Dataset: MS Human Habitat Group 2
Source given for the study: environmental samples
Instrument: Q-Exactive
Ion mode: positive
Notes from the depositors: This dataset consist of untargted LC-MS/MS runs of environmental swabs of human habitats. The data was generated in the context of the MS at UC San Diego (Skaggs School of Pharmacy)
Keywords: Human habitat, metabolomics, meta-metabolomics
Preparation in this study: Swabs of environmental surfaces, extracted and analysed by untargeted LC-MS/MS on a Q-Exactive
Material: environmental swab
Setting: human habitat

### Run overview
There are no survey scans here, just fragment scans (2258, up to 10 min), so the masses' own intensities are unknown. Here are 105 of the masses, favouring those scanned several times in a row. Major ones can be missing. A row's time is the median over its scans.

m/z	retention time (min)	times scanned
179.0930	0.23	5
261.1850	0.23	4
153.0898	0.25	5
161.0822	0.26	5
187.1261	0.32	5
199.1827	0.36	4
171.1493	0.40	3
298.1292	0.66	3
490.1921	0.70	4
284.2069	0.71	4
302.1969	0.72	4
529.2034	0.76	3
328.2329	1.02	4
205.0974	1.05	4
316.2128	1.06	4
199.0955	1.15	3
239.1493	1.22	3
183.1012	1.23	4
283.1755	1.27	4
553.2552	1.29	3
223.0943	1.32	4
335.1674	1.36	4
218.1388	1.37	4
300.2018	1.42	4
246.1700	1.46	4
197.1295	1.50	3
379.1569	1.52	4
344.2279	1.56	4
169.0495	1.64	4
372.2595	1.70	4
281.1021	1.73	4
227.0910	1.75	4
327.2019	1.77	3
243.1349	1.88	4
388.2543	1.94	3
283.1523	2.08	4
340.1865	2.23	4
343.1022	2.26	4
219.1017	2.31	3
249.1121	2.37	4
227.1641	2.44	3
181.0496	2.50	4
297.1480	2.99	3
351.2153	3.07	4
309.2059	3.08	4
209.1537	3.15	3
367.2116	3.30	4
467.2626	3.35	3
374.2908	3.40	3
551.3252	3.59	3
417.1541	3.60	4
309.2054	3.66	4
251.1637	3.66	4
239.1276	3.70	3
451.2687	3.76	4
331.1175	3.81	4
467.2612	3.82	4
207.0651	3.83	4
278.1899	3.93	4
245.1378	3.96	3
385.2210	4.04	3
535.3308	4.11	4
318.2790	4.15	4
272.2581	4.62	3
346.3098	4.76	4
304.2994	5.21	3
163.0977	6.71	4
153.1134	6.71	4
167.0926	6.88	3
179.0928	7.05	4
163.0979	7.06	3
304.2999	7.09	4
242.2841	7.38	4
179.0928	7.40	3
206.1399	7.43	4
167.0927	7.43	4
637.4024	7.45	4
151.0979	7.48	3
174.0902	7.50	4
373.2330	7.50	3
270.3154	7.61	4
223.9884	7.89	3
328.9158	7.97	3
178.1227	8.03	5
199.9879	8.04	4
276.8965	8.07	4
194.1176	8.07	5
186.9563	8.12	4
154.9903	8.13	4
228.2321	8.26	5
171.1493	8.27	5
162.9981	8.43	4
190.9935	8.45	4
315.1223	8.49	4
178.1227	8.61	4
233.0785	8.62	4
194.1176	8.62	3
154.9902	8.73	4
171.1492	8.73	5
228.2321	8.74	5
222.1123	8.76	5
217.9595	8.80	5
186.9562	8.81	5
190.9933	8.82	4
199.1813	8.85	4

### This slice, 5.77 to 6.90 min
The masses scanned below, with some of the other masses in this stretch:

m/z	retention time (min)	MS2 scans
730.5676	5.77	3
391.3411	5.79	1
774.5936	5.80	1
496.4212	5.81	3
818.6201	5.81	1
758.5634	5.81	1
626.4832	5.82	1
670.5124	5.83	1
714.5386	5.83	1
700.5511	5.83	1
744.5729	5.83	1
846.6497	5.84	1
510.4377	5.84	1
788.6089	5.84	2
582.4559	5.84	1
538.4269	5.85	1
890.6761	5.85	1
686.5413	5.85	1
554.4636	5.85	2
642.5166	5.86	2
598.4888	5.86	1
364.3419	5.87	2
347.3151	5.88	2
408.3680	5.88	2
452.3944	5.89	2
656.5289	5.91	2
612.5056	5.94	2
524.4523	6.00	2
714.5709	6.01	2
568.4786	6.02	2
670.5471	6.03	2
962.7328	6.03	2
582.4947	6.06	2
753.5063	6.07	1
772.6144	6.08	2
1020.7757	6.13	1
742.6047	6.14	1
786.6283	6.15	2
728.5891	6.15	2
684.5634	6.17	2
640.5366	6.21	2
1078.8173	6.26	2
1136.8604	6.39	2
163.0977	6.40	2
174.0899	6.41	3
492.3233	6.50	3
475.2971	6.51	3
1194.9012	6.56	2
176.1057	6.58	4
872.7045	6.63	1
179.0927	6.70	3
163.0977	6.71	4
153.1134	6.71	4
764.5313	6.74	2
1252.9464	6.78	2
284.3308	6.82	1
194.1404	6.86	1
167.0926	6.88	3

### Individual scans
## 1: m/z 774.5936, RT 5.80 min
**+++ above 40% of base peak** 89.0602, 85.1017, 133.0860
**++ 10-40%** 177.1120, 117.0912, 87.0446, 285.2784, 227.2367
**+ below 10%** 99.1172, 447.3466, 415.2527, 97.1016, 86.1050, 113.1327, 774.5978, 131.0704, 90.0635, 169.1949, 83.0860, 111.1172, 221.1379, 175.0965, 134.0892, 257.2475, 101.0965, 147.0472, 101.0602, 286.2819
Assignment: Ion C39H84NO13+, likely [M+NH4]+ of C39H80O13; structure open.
Annotated peaks: 774.5978: precursor | 415.2527: C18H39O10+ | 285.2784: C18H37O2+ | 227.2367: C15H31O+ | 221.1379: C10H21O5+ | 177.1120: C8H17O4+ | 169.1949: C12H25+ | 133.0860: C6H13O3+ | 131.0704: C6H11O3+ | 117.0912: C6H13O2+ | 113.1327: C8H17+ | 111.1172: C8H15+ | 99.1172: C7H15+ | 97.1016: C7H13+ | 89.0602: C4H9O2+ | 87.0446: C4H7O2+ | 85.1017: C6H13+ | 83.0860: C6H11+

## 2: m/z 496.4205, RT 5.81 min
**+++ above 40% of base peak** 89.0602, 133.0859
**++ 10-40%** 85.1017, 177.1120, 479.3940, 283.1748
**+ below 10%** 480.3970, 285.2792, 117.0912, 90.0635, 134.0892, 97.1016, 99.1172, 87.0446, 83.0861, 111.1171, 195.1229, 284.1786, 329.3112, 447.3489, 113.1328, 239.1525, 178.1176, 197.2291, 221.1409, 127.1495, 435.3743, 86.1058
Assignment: [M+NH4]+ of C26H54O7; a weak lead is 3,6,9,12,15,18-Hexaoxadotriacontan-1-ol, CCCCCCCCCCCCCCOCCOCCOCCOCCOCCOCCO or something close to it.
Annotated peaks: 479.3940: C26H55O7+ (loss of NH3) | 283.1748: C12H27O7+ | 117.0912: C6H13O2+ | 85.1017: C6H13+

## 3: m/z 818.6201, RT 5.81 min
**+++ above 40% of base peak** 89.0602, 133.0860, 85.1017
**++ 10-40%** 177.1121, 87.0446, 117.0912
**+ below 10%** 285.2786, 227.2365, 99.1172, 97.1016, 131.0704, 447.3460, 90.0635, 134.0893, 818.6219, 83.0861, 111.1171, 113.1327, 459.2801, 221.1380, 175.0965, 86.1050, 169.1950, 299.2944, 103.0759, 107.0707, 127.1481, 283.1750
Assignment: Ion C41H88NO14+, likely [M+NH4]+ of C41H84O14; structure open.
Annotated peaks: 818.6219: precursor | 447.3460: C28H47O4+ | 285.2786: C18H37O2+ | 227.2365: C15H31O+ | 177.1121: C8H17O4+ | 133.0860: C6H13O3+ | 131.0704: C6H11O3+ | 117.0912: C6H13O2+ | 99.1172: C7H15+ | 97.1016: C7H13+ | 89.0602: C4H9O2+ | 87.0446: C4H7O2+ | 85.1017: C6H13+
Possible structures for C41H84O14 [M+NH4]+ (probability): 0.50 CCCCCCCCCCCCCCCOCCOCCOCCOCCOCCOCCOCCOCCOCCOCCOCCOCCOCCO | 0.50 other

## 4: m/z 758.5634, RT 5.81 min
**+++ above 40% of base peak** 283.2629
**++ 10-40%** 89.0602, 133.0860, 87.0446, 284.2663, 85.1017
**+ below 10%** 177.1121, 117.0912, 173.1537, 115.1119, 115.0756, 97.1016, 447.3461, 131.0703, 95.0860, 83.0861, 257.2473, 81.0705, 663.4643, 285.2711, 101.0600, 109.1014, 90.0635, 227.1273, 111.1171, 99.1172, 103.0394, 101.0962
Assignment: [M+NH4]+ of C38H76O13; a weak lead is CCCCCCCCCCCCCCCC(=O)OCCOCCOCCOCCOCCOCCOCCOCCOCCOCCOCCO or something close to it.
Annotated peaks: 283.2629: C18H35O2+ | 177.1121: C8H17O4+ | 173.1537: C10H21O2+ | 133.0860: C6H13O3+ | 117.0912: C6H13O2+ | 115.1119: C7H15O+ | 115.0756: C6H11O2+ | 89.0602: C4H9O2+ | 87.0446: C4H7O2+ | 85.1017: C6H13+

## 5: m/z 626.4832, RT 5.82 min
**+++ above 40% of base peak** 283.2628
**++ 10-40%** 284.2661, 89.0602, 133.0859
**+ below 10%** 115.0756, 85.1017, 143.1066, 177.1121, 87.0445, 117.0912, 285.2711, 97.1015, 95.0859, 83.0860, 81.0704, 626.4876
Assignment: [M+NH4]+ of C32H64O10; probably CCCCCCCCCCCCCCCC(=O)OCCOCCOCCOCCOCCOCCOCCOCCO or a near isomer. Likely class: Fatty Acyls.
Annotated peaks: 626.4876: precursor | 283.2628: C18H35O2+ | 133.0859: C6H13O3+ | 115.0756: C6H11O2+ | 89.0602: C4H9O2+ | 85.1017: C6H13+

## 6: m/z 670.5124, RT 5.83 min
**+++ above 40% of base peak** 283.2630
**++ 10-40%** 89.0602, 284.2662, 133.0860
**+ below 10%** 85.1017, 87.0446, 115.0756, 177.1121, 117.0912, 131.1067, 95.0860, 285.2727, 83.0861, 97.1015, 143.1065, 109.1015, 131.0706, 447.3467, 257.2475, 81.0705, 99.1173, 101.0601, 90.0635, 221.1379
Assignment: [M+NH4]+ of C34H68O11; a weak lead is CCCCCCCCCCCCCCCC(=O)OCCOCCOCCOCCOCCOCCOCCOCCOCCO or something close to it. A better scan would help confirm this.
Annotated peaks: 283.2630: C18H35O2+ | 177.1121: C8H17O4+ | 133.0860: C6H13O3+ | 115.0756: C6H11O2+ | 89.0602: C4H9O2+ | 87.0446: C4H7O2+ | 85.1017: C6H13+
Possible structures for C34H68O11 [M+NH4]+ (probability): 0.31 CCCCCCCCCCCCCCCC(=O)OCCOCCOCCOCCOCCOCCOCCOCCOCCO | 0.69 other

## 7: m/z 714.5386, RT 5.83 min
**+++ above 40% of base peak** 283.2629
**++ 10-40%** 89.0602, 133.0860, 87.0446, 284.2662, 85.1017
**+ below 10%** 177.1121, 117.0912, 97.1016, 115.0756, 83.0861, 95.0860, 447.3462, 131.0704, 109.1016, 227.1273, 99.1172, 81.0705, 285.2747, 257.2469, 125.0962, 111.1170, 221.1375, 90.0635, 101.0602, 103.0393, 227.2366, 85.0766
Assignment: [M+NH4]+ of C36H72O12; a weak lead is CCCCCCCCCCCCCCCC(=O)OCCOCCOCCOCCOCCOCCOCCOCCOCCOCCO or something close to it.
Annotated peaks: 283.2629: C18H35O2+ | 177.1121: C8H17O4+ | 133.0860: C6H13O3+ | 117.0912: C6H13O2+ | 89.0602: C4H9O2+ | 87.0446: C4H7O2+ | 85.1017: C6H13+

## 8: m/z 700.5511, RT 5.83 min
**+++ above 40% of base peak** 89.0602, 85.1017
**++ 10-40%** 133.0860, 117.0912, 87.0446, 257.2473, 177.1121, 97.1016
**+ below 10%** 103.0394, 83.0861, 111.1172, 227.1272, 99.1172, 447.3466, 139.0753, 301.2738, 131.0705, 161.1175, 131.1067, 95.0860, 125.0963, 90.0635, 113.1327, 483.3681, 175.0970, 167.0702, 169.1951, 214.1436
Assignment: Low-mass fragments fit 161.1175 C8H17O3+, 131.0705 C6H11O3+, 117.0912 C6H13O2+, 111.1172 C8H15+, 103.0394 C4H7O3+, 99.1172 C7H15+, 97.1016 C7H13+, 89.0602 C4H9O2+, 87.0446 C4H7O2+, 85.1017 C6H13+, 83.0861 C6H11+. Often a marker: 89.0602 (polyethylene glycol unit); isomers are possible.

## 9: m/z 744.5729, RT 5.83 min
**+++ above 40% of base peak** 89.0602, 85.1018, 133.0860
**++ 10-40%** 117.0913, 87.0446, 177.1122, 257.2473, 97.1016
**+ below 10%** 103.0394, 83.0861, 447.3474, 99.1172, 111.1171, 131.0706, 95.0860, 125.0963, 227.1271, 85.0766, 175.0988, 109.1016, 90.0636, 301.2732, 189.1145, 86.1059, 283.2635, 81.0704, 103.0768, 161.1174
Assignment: Low-mass fragments fit 131.0706 C6H11O3+, 117.0913 C6H13O2+, 111.1171 C8H15+, 103.0394 C4H7O3+, 99.1172 C7H15+, 97.1016 C7H13+, 95.0860 C7H11+, 89.0602 C4H9O2+, 87.0446 C4H7O2+, 85.1018 C6H13+, 83.0861 C6H11+. Often a marker: 89.0602 (polyethylene glycol unit); isomers are possible.

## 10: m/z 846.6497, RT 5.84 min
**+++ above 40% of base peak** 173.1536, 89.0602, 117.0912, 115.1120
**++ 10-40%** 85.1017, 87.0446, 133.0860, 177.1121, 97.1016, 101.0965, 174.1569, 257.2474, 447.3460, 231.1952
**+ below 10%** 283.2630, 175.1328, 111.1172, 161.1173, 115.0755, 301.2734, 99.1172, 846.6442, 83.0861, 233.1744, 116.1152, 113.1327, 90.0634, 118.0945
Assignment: Ion C43H92NO14+, likely [M+NH4]+ of C43H88O14; structure open.
Annotated peaks: 846.6442: precursor | 447.3460: C28H47O4+ | 301.2734: C18H37O3+ | 283.2630: C18H35O2+ | 257.2474: C16H33O2+ | 233.1744: C12H25O4+ | 231.1952: C13H27O3+ | 177.1121: C8H17O4+ | 175.1328: C9H19O3+ | 173.1536: C10H21O2+ | 161.1173: C8H17O3+ | 133.0860: C6H13O3+ | 117.0912: C6H13O2+ | 115.1120: C7H15O+ | 115.0755: C6H11O2+ | 111.1172: C8H15+ | 101.0965: C6H13O+ | 99.1172: C7H15+ | 97.1016: C7H13+ | 89.0602: C4H9O2+ | 87.0446: C4H7O2+ | 85.1017: C6H13+ | 83.0861: C6H11+
Possible structures for C43H88O14 [M+NH4]+ (probability): 0.05 CCCCOC(C)COC(C)COC(C)COC(C)COC(C)COC(C)COC(C)COC(C)COC(C)COC(C)COC(C)COC(C)COC(C)CO | 0.04 CCCCOCC(C)OCC(C)OCC(C)OCC(C)OCC(C)OCC(C)OCC(C)OCC(C)OCC(C)OCC(C)OCC(C)OCC(C)OCC(C)O (in silico) | 0.03 CCCCOCCCOCCCOCCCOCCCOCCCOCCCOCCCOCCCOCCCOCCCOCCCOCCCOCCCO | 0.88 other

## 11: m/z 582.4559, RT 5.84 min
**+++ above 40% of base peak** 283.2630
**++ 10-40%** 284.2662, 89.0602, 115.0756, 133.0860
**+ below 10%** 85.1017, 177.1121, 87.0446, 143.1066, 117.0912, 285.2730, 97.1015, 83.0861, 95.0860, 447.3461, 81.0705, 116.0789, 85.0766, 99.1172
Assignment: [M+NH4]+ of C30H60O9; probably CCCCCCCCCCCCCCCC(=O)OCCOCCOCCOCCOCCOCCOCCO or a near isomer.
Annotated peaks: 283.2630: C18H35O2+ | 177.1121: C8H17O4+ | 133.0860: C6H13O3+ | 115.0756: C6H11O2+ | 89.0602: C4H9O2+ | 85.1017: C6H13+

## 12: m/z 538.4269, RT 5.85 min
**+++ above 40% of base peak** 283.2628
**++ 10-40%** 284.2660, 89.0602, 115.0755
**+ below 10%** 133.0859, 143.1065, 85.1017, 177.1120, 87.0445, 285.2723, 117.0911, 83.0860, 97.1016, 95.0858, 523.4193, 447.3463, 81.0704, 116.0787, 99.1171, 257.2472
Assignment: Low-mass fragments fit 115.0755 C6H11O2+, 89.0602 C4H9O2+, 85.1017 C6H13+. Often a marker: 89.0602 (polyethylene glycol unit); isomers are possible. Candidate ion formulas, none certain: C35H56NO3+, score 0.36.

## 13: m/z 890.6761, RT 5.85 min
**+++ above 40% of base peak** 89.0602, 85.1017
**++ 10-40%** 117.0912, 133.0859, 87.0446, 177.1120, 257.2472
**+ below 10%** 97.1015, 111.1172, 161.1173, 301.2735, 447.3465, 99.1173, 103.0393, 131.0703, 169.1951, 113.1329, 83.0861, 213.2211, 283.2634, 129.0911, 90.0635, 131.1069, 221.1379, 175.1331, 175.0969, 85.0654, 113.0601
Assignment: [M+NH4]+ of C45H92O15; a weak lead is CCCCCCCCCCCCCCCCCOCCOCCOCCOCCOCCOCCOCCOCCOCCOCCOCCOCCOCCOCCO or something close to it. Likely class: Organooxygen compounds.
Annotated peaks: 447.3465: C28H47O4+ | 301.2735: C18H37O3+ | 283.2634: C18H35O2+ | 257.2472: C16H33O2+ | 213.2211: C14H29O+ | 177.1120: C8H17O4+ | 169.1951: C12H25+ | 161.1173: C8H17O3+ | 133.0859: C6H13O3+ | 131.0703: C6H11O3+ | 129.0911: C7H13O2+ | 117.0912: C6H13O2+ | 113.1329: C8H17+ | 111.1172: C8H15+ | 103.0393: C4H7O3+ | 99.1173: C7H15+ | 97.1015: C7H13+ | 89.0602: C4H9O2+ | 87.0446: C4H7O2+ | 85.1017: C6H13+ | 83.0861: C6H11+

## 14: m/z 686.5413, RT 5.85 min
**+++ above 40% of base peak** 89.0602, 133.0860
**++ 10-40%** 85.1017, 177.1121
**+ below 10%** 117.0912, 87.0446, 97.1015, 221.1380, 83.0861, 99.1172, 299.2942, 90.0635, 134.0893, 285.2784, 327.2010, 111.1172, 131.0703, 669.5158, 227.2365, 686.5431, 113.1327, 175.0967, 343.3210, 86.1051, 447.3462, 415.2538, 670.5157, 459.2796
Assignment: [M+NH4]+ of C35H72O11; a weak lead is CCCCCCCCCCCCCCCOCCOCCOCCOCCOCCOCCOCCOCCOCCOCCO or something close to it.
Annotated peaks: 686.5431: precursor | 299.2942: C19H39O2+ | 221.1380: C10H21O5+ | 177.1121: C8H17O4+ | 133.0860: C6H13O3+ | 117.0912: C6H13O2+ | 99.1172: C7H15+ | 97.1015: C7H13+ | 89.0602: C4H9O2+ | 87.0446: C4H7O2+ | 85.1017: C6H13+ | 83.0861: C6H11+
Possible structures for C35H72O11 [M+NH4]+ (probability): 0.40 CCCCCCCCCCCCCCCOCCOCCOCCOCCOCCOCCOCCOCCOCCOCCO | 0.60 other

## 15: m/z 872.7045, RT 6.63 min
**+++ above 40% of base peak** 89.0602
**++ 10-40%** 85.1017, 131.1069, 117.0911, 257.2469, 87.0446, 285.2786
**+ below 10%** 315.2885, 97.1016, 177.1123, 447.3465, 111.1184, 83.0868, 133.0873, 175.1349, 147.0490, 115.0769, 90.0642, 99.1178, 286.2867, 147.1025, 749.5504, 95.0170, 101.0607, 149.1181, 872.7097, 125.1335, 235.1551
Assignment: Ion C46H98NO13+, likely [M+NH4]+ of C46H94O13; structure open.
Annotated peaks: 872.7097: precursor | 447.3465: C28H47O4+ | 315.2885: C19H39O3+ | 285.2786: C18H37O2+ | 257.2469: C16H33O2+ | 131.1069: C7H15O2+ | 117.0911: C6H13O2+ | 97.1016: C7H13+ | 87.0446: C4H7O2+ | 85.1017: C6H13+
Possible structures for C46H94O13 [M+NH4]+ (probability): 0.08 CCCCCCCCCCCCCCCCOCCOCCOCCOCCOCCOCCOCCOCCOCCOCCOCCOCCOCCCCCC | 0.04 CCCCCCCCCCCCCCCCOCC(C)OCC(C)OCC(C)OCC(C)OCC(C)OCC(C)OCCOCCOCCOCCOCCOCCO (in silico) | 0.88 other

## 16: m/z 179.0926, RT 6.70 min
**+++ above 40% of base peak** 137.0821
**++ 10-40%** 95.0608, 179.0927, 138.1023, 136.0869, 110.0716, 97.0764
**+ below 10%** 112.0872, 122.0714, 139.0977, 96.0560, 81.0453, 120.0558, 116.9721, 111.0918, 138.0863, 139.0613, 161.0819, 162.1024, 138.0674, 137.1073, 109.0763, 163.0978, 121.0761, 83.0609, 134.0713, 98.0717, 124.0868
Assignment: Ion C8H11N4O+, likely [M+H]+ of C8H10N4O; structure open.
Annotated peaks: 179.0927: precursor | 161.0819: C8H9N4+ (loss of H2O) | 139.0613: C5H7N4O+ (loss of C3H4) | 137.0821: C6H9N4+ (loss of C2H2O) | 136.0869: C7H10N3+ (loss of HNCO) | 122.0714: C6H8N3+ (loss of C2H3NO) | 120.0558: C6H6N3+ (loss of C2H5NO) | 112.0872: C5H10N3+ (loss of C3HNO) | 111.0918: C6H11N2+ (loss of C2N2O) | 110.0716: C5H8N3+ (loss of C3H3NO) | 109.0763: C6H9N2+ (loss of C2H2N2O) | 97.0764: C5H9N2+ (loss of C3H2N2O) | 96.0560: C4H6N3+ (loss of C4H5NO) | 95.0608: C5H7N2+ (loss of C3H4N2O) | 81.0453: C4H5N2+ (loss of C4H6N2O)

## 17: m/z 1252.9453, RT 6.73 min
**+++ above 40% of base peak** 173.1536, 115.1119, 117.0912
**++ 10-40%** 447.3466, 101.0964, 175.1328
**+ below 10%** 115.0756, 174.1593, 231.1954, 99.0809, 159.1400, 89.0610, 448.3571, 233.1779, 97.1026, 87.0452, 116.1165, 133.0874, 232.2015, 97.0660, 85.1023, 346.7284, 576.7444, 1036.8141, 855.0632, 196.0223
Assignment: Low-mass fragments fit 117.0912 C6H13O2+, 115.1119 C7H15O+, 115.0756 C6H11O2+, 101.0964 C6H13O+, 99.0809 C6H11O+.

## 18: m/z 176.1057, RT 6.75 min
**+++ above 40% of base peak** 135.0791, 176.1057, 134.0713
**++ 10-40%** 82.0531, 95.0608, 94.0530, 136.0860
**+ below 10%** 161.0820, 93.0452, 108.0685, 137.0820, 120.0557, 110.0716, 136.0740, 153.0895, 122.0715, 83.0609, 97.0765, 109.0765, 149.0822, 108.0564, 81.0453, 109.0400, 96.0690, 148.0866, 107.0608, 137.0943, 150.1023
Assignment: Low-mass fragments fit 134.0713 C7H8N3+, 120.0557 C6H6N3+.

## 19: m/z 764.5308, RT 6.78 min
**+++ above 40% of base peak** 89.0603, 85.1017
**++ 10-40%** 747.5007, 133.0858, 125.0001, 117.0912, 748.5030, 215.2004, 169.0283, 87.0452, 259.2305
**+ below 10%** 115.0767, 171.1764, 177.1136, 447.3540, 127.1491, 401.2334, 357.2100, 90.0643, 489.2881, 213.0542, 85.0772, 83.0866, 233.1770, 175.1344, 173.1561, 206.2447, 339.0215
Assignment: Low-mass fragments fit 117.0912 C6H13O2+, 89.0603 C4H9O2+, 85.1017 C6H13+. Often a marker: 89.0603 (polyethylene glycol unit); isomers are possible.

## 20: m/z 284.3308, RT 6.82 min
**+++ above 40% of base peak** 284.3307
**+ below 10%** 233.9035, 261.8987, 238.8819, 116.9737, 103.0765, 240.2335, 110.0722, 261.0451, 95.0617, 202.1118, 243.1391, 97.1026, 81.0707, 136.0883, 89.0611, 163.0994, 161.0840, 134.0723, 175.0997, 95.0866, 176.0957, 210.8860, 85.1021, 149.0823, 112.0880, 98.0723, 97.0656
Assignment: Best ion formula, uncertain: C19H42N+. This spectrum alone may not be enough to confirm it.

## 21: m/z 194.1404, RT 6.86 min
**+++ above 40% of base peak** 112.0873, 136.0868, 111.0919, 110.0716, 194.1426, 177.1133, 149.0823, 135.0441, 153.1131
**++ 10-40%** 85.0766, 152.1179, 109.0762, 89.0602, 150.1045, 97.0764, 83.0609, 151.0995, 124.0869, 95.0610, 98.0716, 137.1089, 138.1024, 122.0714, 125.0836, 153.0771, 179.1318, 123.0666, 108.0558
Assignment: Neutral losses: NH3 to 177.1133, C2H7N to 149.0823. Low-mass fragments fit 153.1131 C7H13N4+, 152.1179 C8H14N3+, 138.1024 C7H12N3+, 136.0868 C7H10N3+, 124.0869 C6H10N3+, 111.0919 C6H11N2+, 109.0762 C6H9N2+, 97.0764 C5H9N2+, 95.0610 C5H7N2+, 89.0602 C4H9O2+, 85.0766 C4H9N2+, 83.0609 C4H7N2+. Often a marker: 89.0602 (polyethylene glycol unit); isomers are possible.

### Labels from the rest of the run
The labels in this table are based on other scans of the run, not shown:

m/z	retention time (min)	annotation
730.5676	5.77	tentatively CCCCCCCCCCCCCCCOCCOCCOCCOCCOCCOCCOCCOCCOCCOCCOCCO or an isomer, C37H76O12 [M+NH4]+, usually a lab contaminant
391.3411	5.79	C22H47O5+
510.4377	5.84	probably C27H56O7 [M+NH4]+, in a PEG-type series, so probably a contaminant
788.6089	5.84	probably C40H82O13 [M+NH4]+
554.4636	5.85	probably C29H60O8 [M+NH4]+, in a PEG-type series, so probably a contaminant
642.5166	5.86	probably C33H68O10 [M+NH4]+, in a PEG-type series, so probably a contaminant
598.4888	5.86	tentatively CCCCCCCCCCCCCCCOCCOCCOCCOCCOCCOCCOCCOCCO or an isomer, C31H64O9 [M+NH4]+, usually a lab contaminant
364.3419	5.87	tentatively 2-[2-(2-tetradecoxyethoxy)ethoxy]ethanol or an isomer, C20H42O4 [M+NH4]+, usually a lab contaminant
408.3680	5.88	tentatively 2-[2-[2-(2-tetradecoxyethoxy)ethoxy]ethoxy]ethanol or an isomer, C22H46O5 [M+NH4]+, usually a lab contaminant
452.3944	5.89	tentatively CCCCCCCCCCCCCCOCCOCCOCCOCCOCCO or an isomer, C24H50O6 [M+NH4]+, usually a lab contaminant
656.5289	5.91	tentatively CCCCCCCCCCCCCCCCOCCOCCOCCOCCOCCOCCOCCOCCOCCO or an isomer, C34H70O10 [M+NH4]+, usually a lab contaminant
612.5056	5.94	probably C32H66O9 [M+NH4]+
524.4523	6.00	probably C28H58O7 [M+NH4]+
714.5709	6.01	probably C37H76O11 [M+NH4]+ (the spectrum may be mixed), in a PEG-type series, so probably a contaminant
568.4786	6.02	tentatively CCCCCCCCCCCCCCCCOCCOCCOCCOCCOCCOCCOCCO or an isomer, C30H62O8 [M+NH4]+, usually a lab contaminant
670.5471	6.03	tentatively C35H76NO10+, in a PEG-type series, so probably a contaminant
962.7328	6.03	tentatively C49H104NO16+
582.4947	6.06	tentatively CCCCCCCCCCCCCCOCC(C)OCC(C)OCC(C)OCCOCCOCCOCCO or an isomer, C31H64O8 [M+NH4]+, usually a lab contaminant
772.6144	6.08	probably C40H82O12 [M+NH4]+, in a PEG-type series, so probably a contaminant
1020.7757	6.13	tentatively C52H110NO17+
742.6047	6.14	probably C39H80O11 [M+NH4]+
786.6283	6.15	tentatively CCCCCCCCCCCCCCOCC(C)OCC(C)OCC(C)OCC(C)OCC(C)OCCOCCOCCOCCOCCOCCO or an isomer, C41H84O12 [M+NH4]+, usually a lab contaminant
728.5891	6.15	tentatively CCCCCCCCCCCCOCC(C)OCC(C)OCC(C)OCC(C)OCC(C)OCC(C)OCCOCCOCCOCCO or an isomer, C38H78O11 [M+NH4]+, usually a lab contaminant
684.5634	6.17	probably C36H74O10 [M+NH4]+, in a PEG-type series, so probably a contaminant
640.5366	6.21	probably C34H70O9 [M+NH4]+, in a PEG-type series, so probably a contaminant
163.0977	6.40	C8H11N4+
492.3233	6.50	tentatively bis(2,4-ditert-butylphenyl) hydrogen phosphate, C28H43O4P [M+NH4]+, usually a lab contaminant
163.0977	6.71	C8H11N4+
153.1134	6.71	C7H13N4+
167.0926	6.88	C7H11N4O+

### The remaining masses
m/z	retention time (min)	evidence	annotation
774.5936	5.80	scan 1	probably C39H80O13 [M+NH4]+, in a PEG-type series, so probably a contaminant
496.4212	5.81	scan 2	tentatively 3,6,9,12,15,18-Hexaoxadotriacontan-1-ol or an isomer, C26H54O7 [M+NH4]+, usually a lab contaminant
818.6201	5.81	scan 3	probably C41H84O14 [M+NH4]+, in a PEG-type series, so probably a contaminant
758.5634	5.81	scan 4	tentatively CCCCCCCCCCCCCCCC(=O)OCCOCCOCCOCCOCCOCCOCCOCCOCCOCCOCCO or an isomer, C38H76O13 [M+NH4]+, usually a lab contaminant
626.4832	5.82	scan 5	likely CCCCCCCCCCCCCCCC(=O)OCCOCCOCCOCCOCCOCCOCCOCCO or an isomer, C32H64O10 [M+NH4]+, usually a lab contaminant
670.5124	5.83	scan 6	tentatively CCCCCCCCCCCCCCCC(=O)OCCOCCOCCOCCOCCOCCOCCOCCOCCO or an isomer, C34H68O11 [M+NH4]+, usually a lab contaminant
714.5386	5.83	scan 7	tentatively CCCCCCCCCCCCCCCC(=O)OCCOCCOCCOCCOCCOCCOCCOCCOCCOCCO or an isomer, C36H72O12 [M+NH4]+, usually a lab contaminant
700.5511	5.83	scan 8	unlabelled
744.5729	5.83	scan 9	unlabelled
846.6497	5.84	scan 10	probably C43H88O14 [M+NH4]+, in a PEG-type series, so probably a contaminant
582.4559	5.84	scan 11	likely CCCCCCCCCCCCCCCC(=O)OCCOCCOCCOCCOCCOCCOCCO or an isomer, C30H60O9 [M+NH4]+, usually a lab contaminant
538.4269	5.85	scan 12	unlabelled
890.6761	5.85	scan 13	tentatively CCCCCCCCCCCCCCCCCOCCOCCOCCOCCOCCOCCOCCOCCOCCOCCOCCOCCOCCOCCO or an isomer, C45H92O15 [M+NH4]+, usually a lab contaminant
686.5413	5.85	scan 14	tentatively CCCCCCCCCCCCCCCOCCOCCOCCOCCOCCOCCOCCOCCOCCOCCO or an isomer, C35H72O11 [M+NH4]+, usually a lab contaminant
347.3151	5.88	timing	probably [M+H]+ of the molecule that gives 364.3419 (tentatively 2-[2-(2-tetradecoxyethoxy)ethoxy]ethanol or an isomer), usually a lab contaminant
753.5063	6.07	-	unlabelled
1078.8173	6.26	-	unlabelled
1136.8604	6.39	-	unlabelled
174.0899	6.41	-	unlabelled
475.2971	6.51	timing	probably [M+H]+ of the molecule that gives 492.3233 (C28H43O4P), usually a lab contaminant
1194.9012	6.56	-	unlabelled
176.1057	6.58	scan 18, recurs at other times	unlabelled (perhaps background, or a peak's tail)
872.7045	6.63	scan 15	probably C46H94O13 [M+NH4]+
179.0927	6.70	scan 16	probably C8H10N4O [M+H]+
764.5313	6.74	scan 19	unlabelled
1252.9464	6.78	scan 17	unlabelled
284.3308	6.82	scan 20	tentatively C19H42N+
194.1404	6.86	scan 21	unlabelled

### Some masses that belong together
- At 5.87 min, 2 masses probably come from one molecule, tentatively 2-[2-(2-tetradecoxyethoxy)ethoxy]ethanol or an isomer (C20H42O4), usually a lab contaminant: 364.3419 [M+NH4]+ and 347.3151 [M+H]+.
- At 6.50 min, 2 masses probably come from one molecule, tentatively bis(2,4-ditert-butylphenyl) hydrogen phosphate (C28H43O4P), usually a lab contaminant: 492.3233 [M+NH4]+ and 475.2971 [M+H]+.